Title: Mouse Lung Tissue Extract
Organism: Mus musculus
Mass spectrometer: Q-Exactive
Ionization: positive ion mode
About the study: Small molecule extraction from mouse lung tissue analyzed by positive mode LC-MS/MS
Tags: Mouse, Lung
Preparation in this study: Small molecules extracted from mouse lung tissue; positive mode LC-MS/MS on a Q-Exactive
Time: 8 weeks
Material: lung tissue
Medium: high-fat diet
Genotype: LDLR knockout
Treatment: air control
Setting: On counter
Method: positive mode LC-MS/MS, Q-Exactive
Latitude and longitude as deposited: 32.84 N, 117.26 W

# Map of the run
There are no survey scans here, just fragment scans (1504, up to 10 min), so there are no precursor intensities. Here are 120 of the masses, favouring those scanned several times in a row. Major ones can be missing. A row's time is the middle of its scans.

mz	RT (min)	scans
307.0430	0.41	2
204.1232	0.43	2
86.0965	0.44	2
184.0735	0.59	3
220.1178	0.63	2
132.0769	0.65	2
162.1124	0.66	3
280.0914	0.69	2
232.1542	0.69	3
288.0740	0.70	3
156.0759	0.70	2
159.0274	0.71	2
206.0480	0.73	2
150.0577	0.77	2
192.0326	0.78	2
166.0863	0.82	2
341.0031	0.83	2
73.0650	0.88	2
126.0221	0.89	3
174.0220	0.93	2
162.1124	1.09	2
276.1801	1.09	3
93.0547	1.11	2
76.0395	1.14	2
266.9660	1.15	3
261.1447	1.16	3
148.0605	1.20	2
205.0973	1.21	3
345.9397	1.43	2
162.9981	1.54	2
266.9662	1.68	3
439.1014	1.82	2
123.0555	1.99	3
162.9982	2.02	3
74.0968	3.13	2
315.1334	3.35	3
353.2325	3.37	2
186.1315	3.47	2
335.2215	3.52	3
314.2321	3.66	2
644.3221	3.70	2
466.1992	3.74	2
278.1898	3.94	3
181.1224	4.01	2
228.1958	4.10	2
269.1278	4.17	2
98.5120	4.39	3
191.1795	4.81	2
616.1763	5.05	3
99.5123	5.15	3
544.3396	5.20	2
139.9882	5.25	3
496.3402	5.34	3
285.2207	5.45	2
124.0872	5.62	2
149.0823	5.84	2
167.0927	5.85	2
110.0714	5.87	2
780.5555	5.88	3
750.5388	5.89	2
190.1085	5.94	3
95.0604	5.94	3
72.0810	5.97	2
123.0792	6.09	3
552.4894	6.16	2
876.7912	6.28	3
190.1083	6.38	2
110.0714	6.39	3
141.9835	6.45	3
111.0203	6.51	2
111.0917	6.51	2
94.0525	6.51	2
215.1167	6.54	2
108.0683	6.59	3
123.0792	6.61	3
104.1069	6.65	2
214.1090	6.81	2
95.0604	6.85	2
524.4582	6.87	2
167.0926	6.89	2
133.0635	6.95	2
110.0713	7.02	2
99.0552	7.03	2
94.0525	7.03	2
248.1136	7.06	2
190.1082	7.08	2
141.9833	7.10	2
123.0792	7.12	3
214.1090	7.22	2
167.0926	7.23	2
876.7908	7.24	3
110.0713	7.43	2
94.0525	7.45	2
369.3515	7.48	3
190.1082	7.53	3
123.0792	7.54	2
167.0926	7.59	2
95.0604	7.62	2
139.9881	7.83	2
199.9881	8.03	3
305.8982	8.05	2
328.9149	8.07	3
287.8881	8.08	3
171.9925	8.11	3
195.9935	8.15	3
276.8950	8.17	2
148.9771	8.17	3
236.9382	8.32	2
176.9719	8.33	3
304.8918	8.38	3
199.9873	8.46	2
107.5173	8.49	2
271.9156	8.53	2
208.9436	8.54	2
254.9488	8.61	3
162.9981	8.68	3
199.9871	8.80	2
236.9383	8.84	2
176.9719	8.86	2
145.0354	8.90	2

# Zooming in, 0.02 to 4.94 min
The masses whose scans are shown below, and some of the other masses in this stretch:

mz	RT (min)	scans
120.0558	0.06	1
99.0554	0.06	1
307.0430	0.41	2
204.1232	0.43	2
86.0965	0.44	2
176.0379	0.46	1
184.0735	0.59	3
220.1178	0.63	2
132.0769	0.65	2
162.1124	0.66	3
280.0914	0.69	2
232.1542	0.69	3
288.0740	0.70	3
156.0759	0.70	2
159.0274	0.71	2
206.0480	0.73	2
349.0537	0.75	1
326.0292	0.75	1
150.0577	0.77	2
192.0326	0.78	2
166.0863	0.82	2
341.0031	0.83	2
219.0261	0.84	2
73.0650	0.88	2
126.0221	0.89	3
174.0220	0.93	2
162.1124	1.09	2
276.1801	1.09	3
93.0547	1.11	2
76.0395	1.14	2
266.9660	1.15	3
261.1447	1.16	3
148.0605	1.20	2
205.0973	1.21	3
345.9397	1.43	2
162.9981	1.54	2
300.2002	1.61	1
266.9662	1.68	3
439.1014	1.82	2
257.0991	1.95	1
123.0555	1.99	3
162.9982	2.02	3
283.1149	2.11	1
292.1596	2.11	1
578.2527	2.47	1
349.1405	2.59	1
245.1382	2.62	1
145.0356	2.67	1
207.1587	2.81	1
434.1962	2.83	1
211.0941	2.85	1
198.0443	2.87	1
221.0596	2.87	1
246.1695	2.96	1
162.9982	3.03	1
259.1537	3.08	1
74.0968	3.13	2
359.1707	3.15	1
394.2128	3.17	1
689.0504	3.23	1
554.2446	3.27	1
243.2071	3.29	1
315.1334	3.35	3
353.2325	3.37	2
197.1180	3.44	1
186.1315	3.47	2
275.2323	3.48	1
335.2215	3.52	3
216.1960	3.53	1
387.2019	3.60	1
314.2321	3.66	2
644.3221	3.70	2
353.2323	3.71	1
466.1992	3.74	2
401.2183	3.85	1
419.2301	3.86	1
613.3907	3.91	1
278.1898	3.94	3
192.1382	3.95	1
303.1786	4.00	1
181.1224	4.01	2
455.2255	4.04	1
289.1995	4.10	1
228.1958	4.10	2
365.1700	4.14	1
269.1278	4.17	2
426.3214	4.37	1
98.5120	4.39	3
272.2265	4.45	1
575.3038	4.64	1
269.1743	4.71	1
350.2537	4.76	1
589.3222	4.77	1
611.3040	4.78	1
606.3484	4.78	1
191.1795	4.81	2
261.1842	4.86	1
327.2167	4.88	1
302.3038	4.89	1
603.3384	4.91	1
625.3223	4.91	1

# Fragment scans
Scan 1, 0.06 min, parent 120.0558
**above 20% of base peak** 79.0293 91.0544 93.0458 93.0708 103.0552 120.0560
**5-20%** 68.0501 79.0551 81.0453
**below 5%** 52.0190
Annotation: The ion is C6H6N3+.
Fragment ions:
52.0190 C3H2N+ loss of C3H4N2
79.0293 C4H3N2+ loss of C2H3N
81.0453 C4H5N2+ loss of C2HN
93.0458 C5H5N2+ loss of HCN
120.0560 precursor

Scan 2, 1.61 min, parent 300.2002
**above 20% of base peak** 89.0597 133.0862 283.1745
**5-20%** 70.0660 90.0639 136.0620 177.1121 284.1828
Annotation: C12H26O7, seen as [M+NH4]+; assigned to Hexaethylene glycol, OCCOCCOCCOCCOCCOCCO.
Fragment ions:
89.0597 C4H9O2+
133.0862 C6H13O3+
283.1745 C12H27O7+ loss of NH3
Ranked candidates for C12H26O7 [M+NH4]+:
Hexaethylene glycol, OCCOCCOCCOCCOCCOCCO: 0.92
not listed: 0.08

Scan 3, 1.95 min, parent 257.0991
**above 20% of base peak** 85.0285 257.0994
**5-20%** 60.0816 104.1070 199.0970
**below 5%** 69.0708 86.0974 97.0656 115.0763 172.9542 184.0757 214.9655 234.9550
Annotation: C10H18NaO6+; most likely C10H18O6 as [M+Na]+. No structure assigned. This ion alone may not settle the call.
Fragment ions:
69.0708 C5H9+
85.0285 C4H5O2+
199.0970 C10H15O4+
257.0994 precursor

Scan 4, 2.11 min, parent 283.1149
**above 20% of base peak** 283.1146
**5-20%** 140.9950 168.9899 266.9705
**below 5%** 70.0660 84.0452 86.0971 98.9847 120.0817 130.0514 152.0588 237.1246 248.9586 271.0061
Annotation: Small ions: 70.0660 C4H8N+. Formula: undetermined. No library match.

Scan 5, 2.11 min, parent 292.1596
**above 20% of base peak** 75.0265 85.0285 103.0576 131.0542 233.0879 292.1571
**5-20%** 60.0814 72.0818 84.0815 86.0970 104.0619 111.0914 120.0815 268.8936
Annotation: Best ion formula, uncertain: C13H26NO4S+.
Fragment ions:
60.0814 C3H10N+
72.0818 C4H10N+
75.0265 C3H7S+
84.0815 C5H10N+
85.0285 C4H5O2+
86.0970 C5H12N+
103.0576 C5H11S+
120.0815 C8H10N+
292.1571 precursor

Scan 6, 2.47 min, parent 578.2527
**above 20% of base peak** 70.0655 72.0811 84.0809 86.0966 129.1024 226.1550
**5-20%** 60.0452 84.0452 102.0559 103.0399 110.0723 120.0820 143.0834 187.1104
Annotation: Best ion formula, uncertain: C23H40N5O10S+. The call may need more than this one scan.
Fragment ions:
60.0452 C2H6NO+
70.0655 C4H8N+
72.0811 C4H10N+
84.0452 C4H6NO+
84.0809 C5H10N+
86.0966 C5H12N+
102.0559 C4H8NO2+
103.0399 C4H7O3+
110.0723 C5H8N3+
120.0820 C8H10N+
129.1024 C6H13N2O+
187.1104 C11H13N3+•
226.1550 C11H20N3O2+

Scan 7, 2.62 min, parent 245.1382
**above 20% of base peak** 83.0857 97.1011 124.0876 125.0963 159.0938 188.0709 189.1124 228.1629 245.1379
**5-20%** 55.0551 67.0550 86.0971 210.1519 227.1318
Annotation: Neutral losses: C6H10O5 to 83.0857. Small ions: 97.1011 C7H13+, 86.0971 C5H12N+, 83.0857 C6H11+, 67.0550 C5H7+, 55.0551 C4H7+. Formula: undetermined. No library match.

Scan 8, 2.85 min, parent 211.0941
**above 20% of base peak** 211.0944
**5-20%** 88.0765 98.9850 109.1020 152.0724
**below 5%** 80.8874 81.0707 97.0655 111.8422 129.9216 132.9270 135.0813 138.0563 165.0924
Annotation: The ion is C9H16NaO4+. This ion alone may not settle the call.

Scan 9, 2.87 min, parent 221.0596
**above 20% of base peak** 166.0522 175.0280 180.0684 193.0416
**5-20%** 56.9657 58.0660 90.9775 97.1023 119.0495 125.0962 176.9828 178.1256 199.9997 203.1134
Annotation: Small ions: 97.1023 C7H13+, 58.0660 C3H8N+. Formula: undetermined. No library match.

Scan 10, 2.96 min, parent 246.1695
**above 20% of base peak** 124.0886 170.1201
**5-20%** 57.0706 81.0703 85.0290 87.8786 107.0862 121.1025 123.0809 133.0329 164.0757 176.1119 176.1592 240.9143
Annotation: Best ion formula, uncertain: C12H24NO4+.
Fragment ions:
57.0706 C4H9+
81.0703 C6H9+
85.0290 C4H5O2+
107.0862 C8H11+
123.0809 C8H11O+

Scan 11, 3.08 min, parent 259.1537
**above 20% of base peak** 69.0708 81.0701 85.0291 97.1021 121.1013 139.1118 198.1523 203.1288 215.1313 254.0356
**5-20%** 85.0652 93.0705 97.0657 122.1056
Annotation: Neutral losses: C6H10O5 to 97.1021. Small ions: 121.1013 C9H13+, 97.1021 C7H13+, 97.0657 C6H9O+, 93.0705 C7H9+, 85.0291 C4H5O2+, 81.0701 C6H9+, 69.0708 C5H9+. Formula: undetermined. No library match.

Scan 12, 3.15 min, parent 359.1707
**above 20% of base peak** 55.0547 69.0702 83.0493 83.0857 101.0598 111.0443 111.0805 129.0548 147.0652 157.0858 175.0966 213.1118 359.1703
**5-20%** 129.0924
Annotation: Best ion formula, uncertain: C17H27O8+.
Fragment ions:
55.0547 C4H7+
69.0702 C5H9+
83.0493 C5H7O+
83.0857 C6H11+
101.0598 C5H9O2+
111.0443 C6H7O2+
111.0805 C7H11O+
129.0548 C6H9O3+
147.0652 C6H11O4+
157.0858 C8H13O3+
175.0966 C8H15O4+
213.1118 C11H17O4+
359.1703 precursor

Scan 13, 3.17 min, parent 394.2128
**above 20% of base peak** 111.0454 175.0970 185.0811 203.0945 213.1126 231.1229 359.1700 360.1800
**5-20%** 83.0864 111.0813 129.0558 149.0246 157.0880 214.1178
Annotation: Small ions: 111.0813 C7H11O+, 83.0864 C6H11+. Formula: undetermined. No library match.

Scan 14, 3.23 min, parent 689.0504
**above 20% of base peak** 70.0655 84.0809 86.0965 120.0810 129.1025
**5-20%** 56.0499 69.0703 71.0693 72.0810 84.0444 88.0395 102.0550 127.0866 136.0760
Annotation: Small ions: 120.0810 C8H10N+, 102.0550 C4H8NO2+, 88.0395 C3H6NO2+, 86.0965 C5H12N+, 84.0809 C5H10N+, 84.0444 C4H6NO+, 72.0810 C4H10N+, 70.0655 C4H8N+, 69.0703 C5H9+, 56.0499 C3H6N+. Possible markers: 120.0810 (phenylalanine immonium), 84.0809 (lysine or pipecolate immonium), 84.0444 (glutamate or glutamine fragment). Formula: undetermined. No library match.

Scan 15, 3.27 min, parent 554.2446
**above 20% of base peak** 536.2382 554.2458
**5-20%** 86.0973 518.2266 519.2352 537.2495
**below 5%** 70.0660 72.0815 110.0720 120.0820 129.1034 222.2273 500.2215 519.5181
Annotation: Neutral losses: 2 H2O to 518.2266. Small ions: 129.1034 C6H13N2O+, 120.0820 C8H10N+, 86.0973 C5H12N+, 72.0815 C4H10N+, 70.0660 C4H8N+. Possible markers: 86.0973 (leucine or isoleucine immonium), 70.0660 (proline immonium). Formula: undetermined. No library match.

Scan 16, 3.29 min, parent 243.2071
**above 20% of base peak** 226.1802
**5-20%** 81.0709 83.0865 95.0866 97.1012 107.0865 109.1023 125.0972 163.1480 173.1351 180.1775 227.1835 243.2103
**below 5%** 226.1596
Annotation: C13H27N2O2+; most likely C13H26N2O2 as [M+H]+. No structure assigned.
Fragment ions:
81.0709 C6H9+
83.0865 C6H11+
95.0866 C7H11+
97.1012 C7H13+
107.0865 C8H11+
109.1023 C8H13+
125.0972 C8H13O+
163.1480 C12H19+
226.1802 C13H24NO2+ loss of NH3
Ranked candidates for C13H26N2O2 [M+H]+:
tridecanediamide, NC(=O)CCCCCCCCCCCC(N)=O: 0.39
not listed: 0.61

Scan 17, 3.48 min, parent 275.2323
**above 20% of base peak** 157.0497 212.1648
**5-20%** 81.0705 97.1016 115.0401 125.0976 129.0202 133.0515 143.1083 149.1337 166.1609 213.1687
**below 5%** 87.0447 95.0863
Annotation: Small ions: 97.1016 C7H13+. Formula: undetermined. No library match.

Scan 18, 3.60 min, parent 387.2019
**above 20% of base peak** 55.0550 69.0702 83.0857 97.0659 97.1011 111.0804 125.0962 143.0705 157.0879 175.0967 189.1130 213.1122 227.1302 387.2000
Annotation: Best ion formula, uncertain: C19H31O8+.
Fragment ions:
55.0550 C4H7+
69.0702 C5H9+
83.0857 C6H11+
97.0659 C6H9O+
97.1011 C7H13+
111.0804 C7H11O+
125.0962 C8H13O+
143.0705 C7H11O3+
175.0967 C8H15O4+
189.1130 C9H17O4+
213.1122 C11H17O4+
387.2000 precursor

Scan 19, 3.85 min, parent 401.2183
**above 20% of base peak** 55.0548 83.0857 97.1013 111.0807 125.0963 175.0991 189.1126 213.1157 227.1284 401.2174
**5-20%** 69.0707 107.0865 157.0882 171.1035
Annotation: Best ion formula, uncertain: C20H33O8+.
Fragment ions:
55.0548 C4H7+
69.0707 C5H9+
83.0857 C6H11+
97.1013 C7H13+
107.0865 C8H11+
111.0807 C7H11O+
125.0963 C8H13O+
189.1126 C9H17O4+
227.1284 C12H19O4+
401.2174 precursor

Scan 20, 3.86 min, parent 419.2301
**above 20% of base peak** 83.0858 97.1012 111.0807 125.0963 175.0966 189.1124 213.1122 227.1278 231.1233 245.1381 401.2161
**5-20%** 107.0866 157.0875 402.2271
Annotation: Best ion formula, uncertain: C20H35O9+.
Fragment ions:
83.0858 C6H11+
97.1012 C7H13+
107.0866 C8H11+
111.0807 C7H11O+
125.0963 C8H13O+
175.0966 C8H15O4+
189.1124 C9H17O4+
213.1122 C11H17O4+
227.1278 C12H19O4+
231.1233 C11H19O5+
245.1381 C12H21O5+
401.2161 C20H33O8+ loss of H2O
402.2271 C20H34O8+•

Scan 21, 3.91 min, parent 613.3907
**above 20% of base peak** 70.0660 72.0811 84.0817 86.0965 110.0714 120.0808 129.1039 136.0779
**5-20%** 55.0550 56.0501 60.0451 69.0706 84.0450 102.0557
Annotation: Small ions: 120.0808 C8H10N+, 102.0557 C4H8NO2+, 86.0965 C5H12N+, 84.0817 C5H10N+, 84.0450 C4H6NO+, 72.0811 C4H10N+, 70.0660 C4H8N+, 69.0706 C5H9+, 60.0451 C2H6NO+, 56.0501 C3H6N+, 55.0550 C4H7+. Possible markers: 120.0808 (phenylalanine immonium), 86.0965 (leucine or isoleucine immonium), 84.0817 (lysine or pipecolate immonium). Formula: undetermined. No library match.

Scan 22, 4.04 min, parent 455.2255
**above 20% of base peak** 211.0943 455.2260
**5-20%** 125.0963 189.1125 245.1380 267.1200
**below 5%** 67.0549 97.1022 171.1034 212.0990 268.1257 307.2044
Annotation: Best ion formula, uncertain: C21H36NaO9+.
Fragment ions:
97.1022 C7H13+
125.0963 C8H13O+
189.1125 C9H17O4+
211.0943 C9H16NaO4+
267.1200 C12H20NaO5+
455.2260 precursor

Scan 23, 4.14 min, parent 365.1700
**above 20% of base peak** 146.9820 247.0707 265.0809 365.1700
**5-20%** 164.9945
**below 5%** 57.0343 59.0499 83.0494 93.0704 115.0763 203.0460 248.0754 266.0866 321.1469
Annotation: Likely bis(2-butoxyethyl) 2-hydroxyethyl phosphate, CCCCOCCOP(=O)(OCCO)OCCOCCCC (C14H31O7P, [M+Na]+). Class: Organic phosphoric acids and derivatives.
Fragment ions:
57.0343 C3H5O+
59.0499 C3H7O+
93.0704 C7H9+
115.0763 C6H11O2+
146.9820 C2H5NaO4P+
203.0460 C6H13NaO4P+
247.0707 C8H17NaO5P+
265.0809 C8H19NaO6P+
365.1700 precursor
Ranked candidates for C14H31O7P [M+Na]+:
bis(2-butoxyethyl) 2-hydroxyethyl phosphate, CCCCOCCOP(=O)(OCCO)OCCOCCCC: 0.73
not listed: 0.27

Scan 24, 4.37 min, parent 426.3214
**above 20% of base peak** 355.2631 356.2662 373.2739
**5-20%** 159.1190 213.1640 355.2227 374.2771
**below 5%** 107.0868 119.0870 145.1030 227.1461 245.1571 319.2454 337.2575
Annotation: Best ion formula, uncertain: C24H44NO5+. The call may need more than this one scan.
Fragment ions:
107.0868 C8H11+
213.1640 C16H21+
355.2631 C24H35O2+
373.2739 C24H37O3+ loss of 2 H2O + NH3

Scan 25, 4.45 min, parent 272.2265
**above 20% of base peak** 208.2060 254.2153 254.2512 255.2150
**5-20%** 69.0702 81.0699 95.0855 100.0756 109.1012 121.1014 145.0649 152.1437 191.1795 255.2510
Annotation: Neutral losses: H2O to 254.2153. Small ions: 69.0702 C5H9+. Formula: undetermined. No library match.

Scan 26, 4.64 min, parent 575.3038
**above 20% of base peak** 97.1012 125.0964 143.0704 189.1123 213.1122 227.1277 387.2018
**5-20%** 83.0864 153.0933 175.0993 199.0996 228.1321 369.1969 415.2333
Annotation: Best ion formula, uncertain: C28H47O12+.
Fragment ions:
83.0864 C6H11+
97.1012 C7H13+
125.0964 C8H13O+
143.0704 C7H11O3+
189.1123 C9H17O4+
213.1122 C11H17O4+
227.1277 C12H19O4+
387.2018 C19H31O8+
415.2333 C21H35O8+

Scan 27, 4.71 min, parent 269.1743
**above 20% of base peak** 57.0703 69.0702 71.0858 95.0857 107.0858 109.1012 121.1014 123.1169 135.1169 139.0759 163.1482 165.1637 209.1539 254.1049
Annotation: Neutral losses: C2H4O2 to 209.1539, C6H10O4 to 123.1169. Tentative formulas, best first: C15H25O4+ 0.56. If C15H25O4+: peaks explained: 209.1539 C13H21O2+, 165.1637 C12H21+, 163.1482 C12H19+, 139.0759 C8H11O2+, 135.1169 C10H15+, 123.1169 C9H15+, 121.1014 C9H13+, 109.1012 C8H13+, 107.0858 C8H11+, 95.0857 C7H11+, 71.0858 C5H11+, 69.0702 C5H9+, 57.0703 C4H9+. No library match.

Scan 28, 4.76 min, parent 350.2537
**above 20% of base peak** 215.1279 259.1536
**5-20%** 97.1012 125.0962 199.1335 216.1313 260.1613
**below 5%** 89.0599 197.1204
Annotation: The ion is C17H36NO6+. Much of the strong signal is not assigned to this ion.

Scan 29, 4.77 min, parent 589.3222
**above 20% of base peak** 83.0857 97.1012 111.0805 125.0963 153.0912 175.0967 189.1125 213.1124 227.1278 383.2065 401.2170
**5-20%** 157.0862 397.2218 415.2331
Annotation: Best ion formula, uncertain: C29H49O12+.
Fragment ions:
83.0857 C6H11+
97.1012 C7H13+
111.0805 C7H11O+
125.0963 C8H13O+
153.0912 C9H13O2+
157.0862 C8H13O3+
175.0967 C8H15O4+
189.1125 C9H17O4+
213.1124 C11H17O4+
227.1278 C12H19O4+
383.2065 C20H31O7+
397.2218 C21H33O7+
401.2170 C20H33O8+
415.2331 C21H35O8+

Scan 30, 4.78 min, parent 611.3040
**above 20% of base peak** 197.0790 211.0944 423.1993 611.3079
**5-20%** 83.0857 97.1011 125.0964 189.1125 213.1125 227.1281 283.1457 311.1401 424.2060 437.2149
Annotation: Best ion formula, uncertain: C29H48NaO12+.
Fragment ions:
83.0857 C6H11+
97.1011 C7H13+
125.0964 C8H13O+
189.1125 C9H17O4+
197.0790 C8H14NaO4+
211.0944 C9H16NaO4+
213.1125 C11H17O4+
227.1281 C12H19O4+
424.2060 C20H33NaO8+•
611.3079 precursor

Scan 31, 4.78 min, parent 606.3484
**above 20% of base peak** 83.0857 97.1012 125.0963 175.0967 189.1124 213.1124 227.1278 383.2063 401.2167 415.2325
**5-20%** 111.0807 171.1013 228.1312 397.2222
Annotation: Best ion formula, uncertain: C29H52NO12+.
Fragment ions:
83.0857 C6H11+
97.1012 C7H13+
111.0807 C7H11O+
125.0963 C8H13O+
171.1013 C9H15O3+
175.0967 C8H15O4+
189.1124 C9H17O4+
213.1124 C11H17O4+
227.1278 C12H19O4+
383.2063 C20H31O7+
397.2222 C21H33O7+
401.2167 C20H33O8+
415.2325 C21H35O8+

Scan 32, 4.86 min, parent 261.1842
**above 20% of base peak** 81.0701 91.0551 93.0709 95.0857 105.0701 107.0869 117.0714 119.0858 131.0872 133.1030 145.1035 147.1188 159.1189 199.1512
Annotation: Tentative formulas, best first: C17H25O2+ 0.53. If C17H25O2+: assigned ions: 119.0858 C9H11+, 105.0701 C8H9+, 95.0857 C7H11+, 93.0709 C7H9+, 91.0551 C7H7+, 81.0701 C6H9+. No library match.

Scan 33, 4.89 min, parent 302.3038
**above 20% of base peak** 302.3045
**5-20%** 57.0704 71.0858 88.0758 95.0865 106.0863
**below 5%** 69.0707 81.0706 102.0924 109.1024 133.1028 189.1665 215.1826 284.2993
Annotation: Best ion formula, uncertain: C18H40NO2+.
Fragment ions:
57.0704 C4H9+
69.0707 C5H9+
71.0858 C5H11+
81.0706 C6H9+
88.0758 C4H10NO+
95.0865 C7H11+
102.0924 C5H12NO+
106.0863 C4H12NO2+
109.1024 C8H13+
302.3045 precursor

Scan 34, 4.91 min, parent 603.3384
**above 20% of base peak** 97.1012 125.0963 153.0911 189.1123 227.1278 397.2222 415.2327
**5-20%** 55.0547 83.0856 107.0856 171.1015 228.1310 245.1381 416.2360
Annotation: Best ion formula, uncertain: C30H51O12+.
Fragment ions:
55.0547 C4H7+
83.0856 C6H11+
97.1012 C7H13+
107.0856 C8H11+
125.0963 C8H13O+
153.0911 C9H13O2+
171.1015 C9H15O3+
189.1123 C9H17O4+
227.1278 C12H19O4+
245.1381 C12H21O5+
397.2222 C21H33O7+
415.2327 C21H35O8+

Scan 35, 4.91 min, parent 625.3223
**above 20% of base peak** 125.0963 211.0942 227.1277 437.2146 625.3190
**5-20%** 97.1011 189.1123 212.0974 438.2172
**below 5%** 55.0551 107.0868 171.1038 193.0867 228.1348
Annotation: Best ion formula, uncertain: C30H50NaO12+.
Fragment ions:
55.0551 C4H7+
97.1011 C7H13+
107.0868 C8H11+
125.0963 C8H13O+
189.1123 C9H17O4+
193.0867 C11H13O3+
211.0942 C9H16NaO4+
227.1277 C12H19O4+
625.3190 precursor

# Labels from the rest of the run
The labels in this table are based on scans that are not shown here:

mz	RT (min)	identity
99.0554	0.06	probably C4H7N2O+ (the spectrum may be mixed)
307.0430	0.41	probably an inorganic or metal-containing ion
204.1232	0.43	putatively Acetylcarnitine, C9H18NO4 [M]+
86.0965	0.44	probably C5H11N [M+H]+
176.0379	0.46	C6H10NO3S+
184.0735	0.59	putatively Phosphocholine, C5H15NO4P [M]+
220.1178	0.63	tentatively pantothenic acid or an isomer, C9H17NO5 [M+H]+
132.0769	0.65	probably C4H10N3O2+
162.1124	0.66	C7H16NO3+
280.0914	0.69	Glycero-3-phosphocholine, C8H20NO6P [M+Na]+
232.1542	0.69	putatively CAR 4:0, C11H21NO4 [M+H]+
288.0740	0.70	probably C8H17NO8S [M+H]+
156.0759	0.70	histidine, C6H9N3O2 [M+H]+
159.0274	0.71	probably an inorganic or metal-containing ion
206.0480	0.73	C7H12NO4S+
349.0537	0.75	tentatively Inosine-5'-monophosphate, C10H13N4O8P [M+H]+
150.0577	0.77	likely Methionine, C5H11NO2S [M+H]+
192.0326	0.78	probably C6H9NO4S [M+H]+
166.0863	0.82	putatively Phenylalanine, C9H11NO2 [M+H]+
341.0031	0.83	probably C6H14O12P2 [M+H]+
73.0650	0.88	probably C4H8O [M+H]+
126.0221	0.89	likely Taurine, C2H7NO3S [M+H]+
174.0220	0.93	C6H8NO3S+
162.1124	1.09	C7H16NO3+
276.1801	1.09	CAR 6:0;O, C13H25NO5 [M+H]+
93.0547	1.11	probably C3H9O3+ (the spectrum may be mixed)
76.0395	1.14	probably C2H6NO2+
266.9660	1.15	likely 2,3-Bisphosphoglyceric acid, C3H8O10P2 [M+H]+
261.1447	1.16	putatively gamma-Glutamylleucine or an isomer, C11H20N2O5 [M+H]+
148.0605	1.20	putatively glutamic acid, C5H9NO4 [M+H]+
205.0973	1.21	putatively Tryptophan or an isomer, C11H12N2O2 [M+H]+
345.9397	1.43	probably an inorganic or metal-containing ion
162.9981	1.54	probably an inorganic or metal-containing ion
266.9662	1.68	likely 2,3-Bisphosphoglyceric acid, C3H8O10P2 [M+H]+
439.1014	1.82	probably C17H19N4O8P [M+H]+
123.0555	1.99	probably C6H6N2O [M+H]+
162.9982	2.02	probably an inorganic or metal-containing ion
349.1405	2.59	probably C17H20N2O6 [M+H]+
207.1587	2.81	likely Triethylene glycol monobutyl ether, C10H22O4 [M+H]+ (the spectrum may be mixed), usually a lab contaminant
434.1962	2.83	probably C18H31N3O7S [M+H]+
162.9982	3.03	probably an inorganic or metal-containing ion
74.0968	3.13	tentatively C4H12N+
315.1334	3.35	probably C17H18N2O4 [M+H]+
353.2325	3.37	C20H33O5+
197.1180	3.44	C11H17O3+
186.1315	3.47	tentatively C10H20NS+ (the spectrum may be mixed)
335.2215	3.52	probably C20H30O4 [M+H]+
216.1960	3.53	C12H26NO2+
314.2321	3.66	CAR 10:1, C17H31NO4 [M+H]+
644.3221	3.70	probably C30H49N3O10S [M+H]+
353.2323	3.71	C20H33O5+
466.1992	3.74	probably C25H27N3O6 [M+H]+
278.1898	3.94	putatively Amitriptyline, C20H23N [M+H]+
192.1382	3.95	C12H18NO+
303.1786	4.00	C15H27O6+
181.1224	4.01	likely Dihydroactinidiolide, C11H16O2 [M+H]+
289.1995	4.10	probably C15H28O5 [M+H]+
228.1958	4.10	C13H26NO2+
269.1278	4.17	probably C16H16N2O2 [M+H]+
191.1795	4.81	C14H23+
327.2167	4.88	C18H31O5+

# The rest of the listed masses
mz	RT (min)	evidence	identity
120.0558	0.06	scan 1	C6H6N3+
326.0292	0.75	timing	probably [M+K]+ of the molecule that gives 288.0740 (C8H17NO8S)
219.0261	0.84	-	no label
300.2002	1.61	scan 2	Hexaethylene glycol, C12H26O7 [M+NH4]+, usually a lab contaminant
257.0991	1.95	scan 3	probably C10H18O6 [M+Na]+
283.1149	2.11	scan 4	no label
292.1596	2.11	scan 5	tentatively C13H26NO4S+
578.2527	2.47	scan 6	tentatively C23H40N5O10S+
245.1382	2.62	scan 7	no label
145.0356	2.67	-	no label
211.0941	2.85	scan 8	probably C9H16NaO4+
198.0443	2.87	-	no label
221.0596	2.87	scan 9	no label
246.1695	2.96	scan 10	tentatively C12H24NO4+
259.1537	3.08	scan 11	no label
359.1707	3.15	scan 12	tentatively C17H27O8+
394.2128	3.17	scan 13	no label
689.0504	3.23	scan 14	no label
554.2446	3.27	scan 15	no label
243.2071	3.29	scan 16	probably C13H26N2O2 [M+H]+
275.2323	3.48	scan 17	no label
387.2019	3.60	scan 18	tentatively C19H31O8+
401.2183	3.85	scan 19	tentatively C20H33O8+
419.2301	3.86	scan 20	tentatively C20H35O9+
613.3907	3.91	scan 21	no label
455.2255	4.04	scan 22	tentatively C21H36NaO9+
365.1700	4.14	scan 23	likely bis(2-butoxyethyl) 2-hydroxyethyl phosphate, C14H31O7P [M+Na]+, usually a lab contaminant
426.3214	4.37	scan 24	tentatively C24H44NO5+
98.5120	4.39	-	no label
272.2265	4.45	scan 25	no label
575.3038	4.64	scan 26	tentatively C28H47O12+
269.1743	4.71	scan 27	no label
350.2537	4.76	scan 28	probably C17H36NO6+ (the spectrum may be mixed)
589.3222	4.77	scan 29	tentatively C29H49O12+
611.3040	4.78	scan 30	tentatively C29H48NaO12+
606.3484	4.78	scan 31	tentatively C29H52NO12+
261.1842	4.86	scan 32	no label
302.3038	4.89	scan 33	tentatively C18H40NO2+
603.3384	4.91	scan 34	tentatively C30H51O12+
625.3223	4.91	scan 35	tentatively C30H50NaO12+

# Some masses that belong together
- At 0.70 min, 2 masses probably come from one molecule, C8H17NO8S: 288.0740 [M+H]+ and 326.0292 [M+K]+.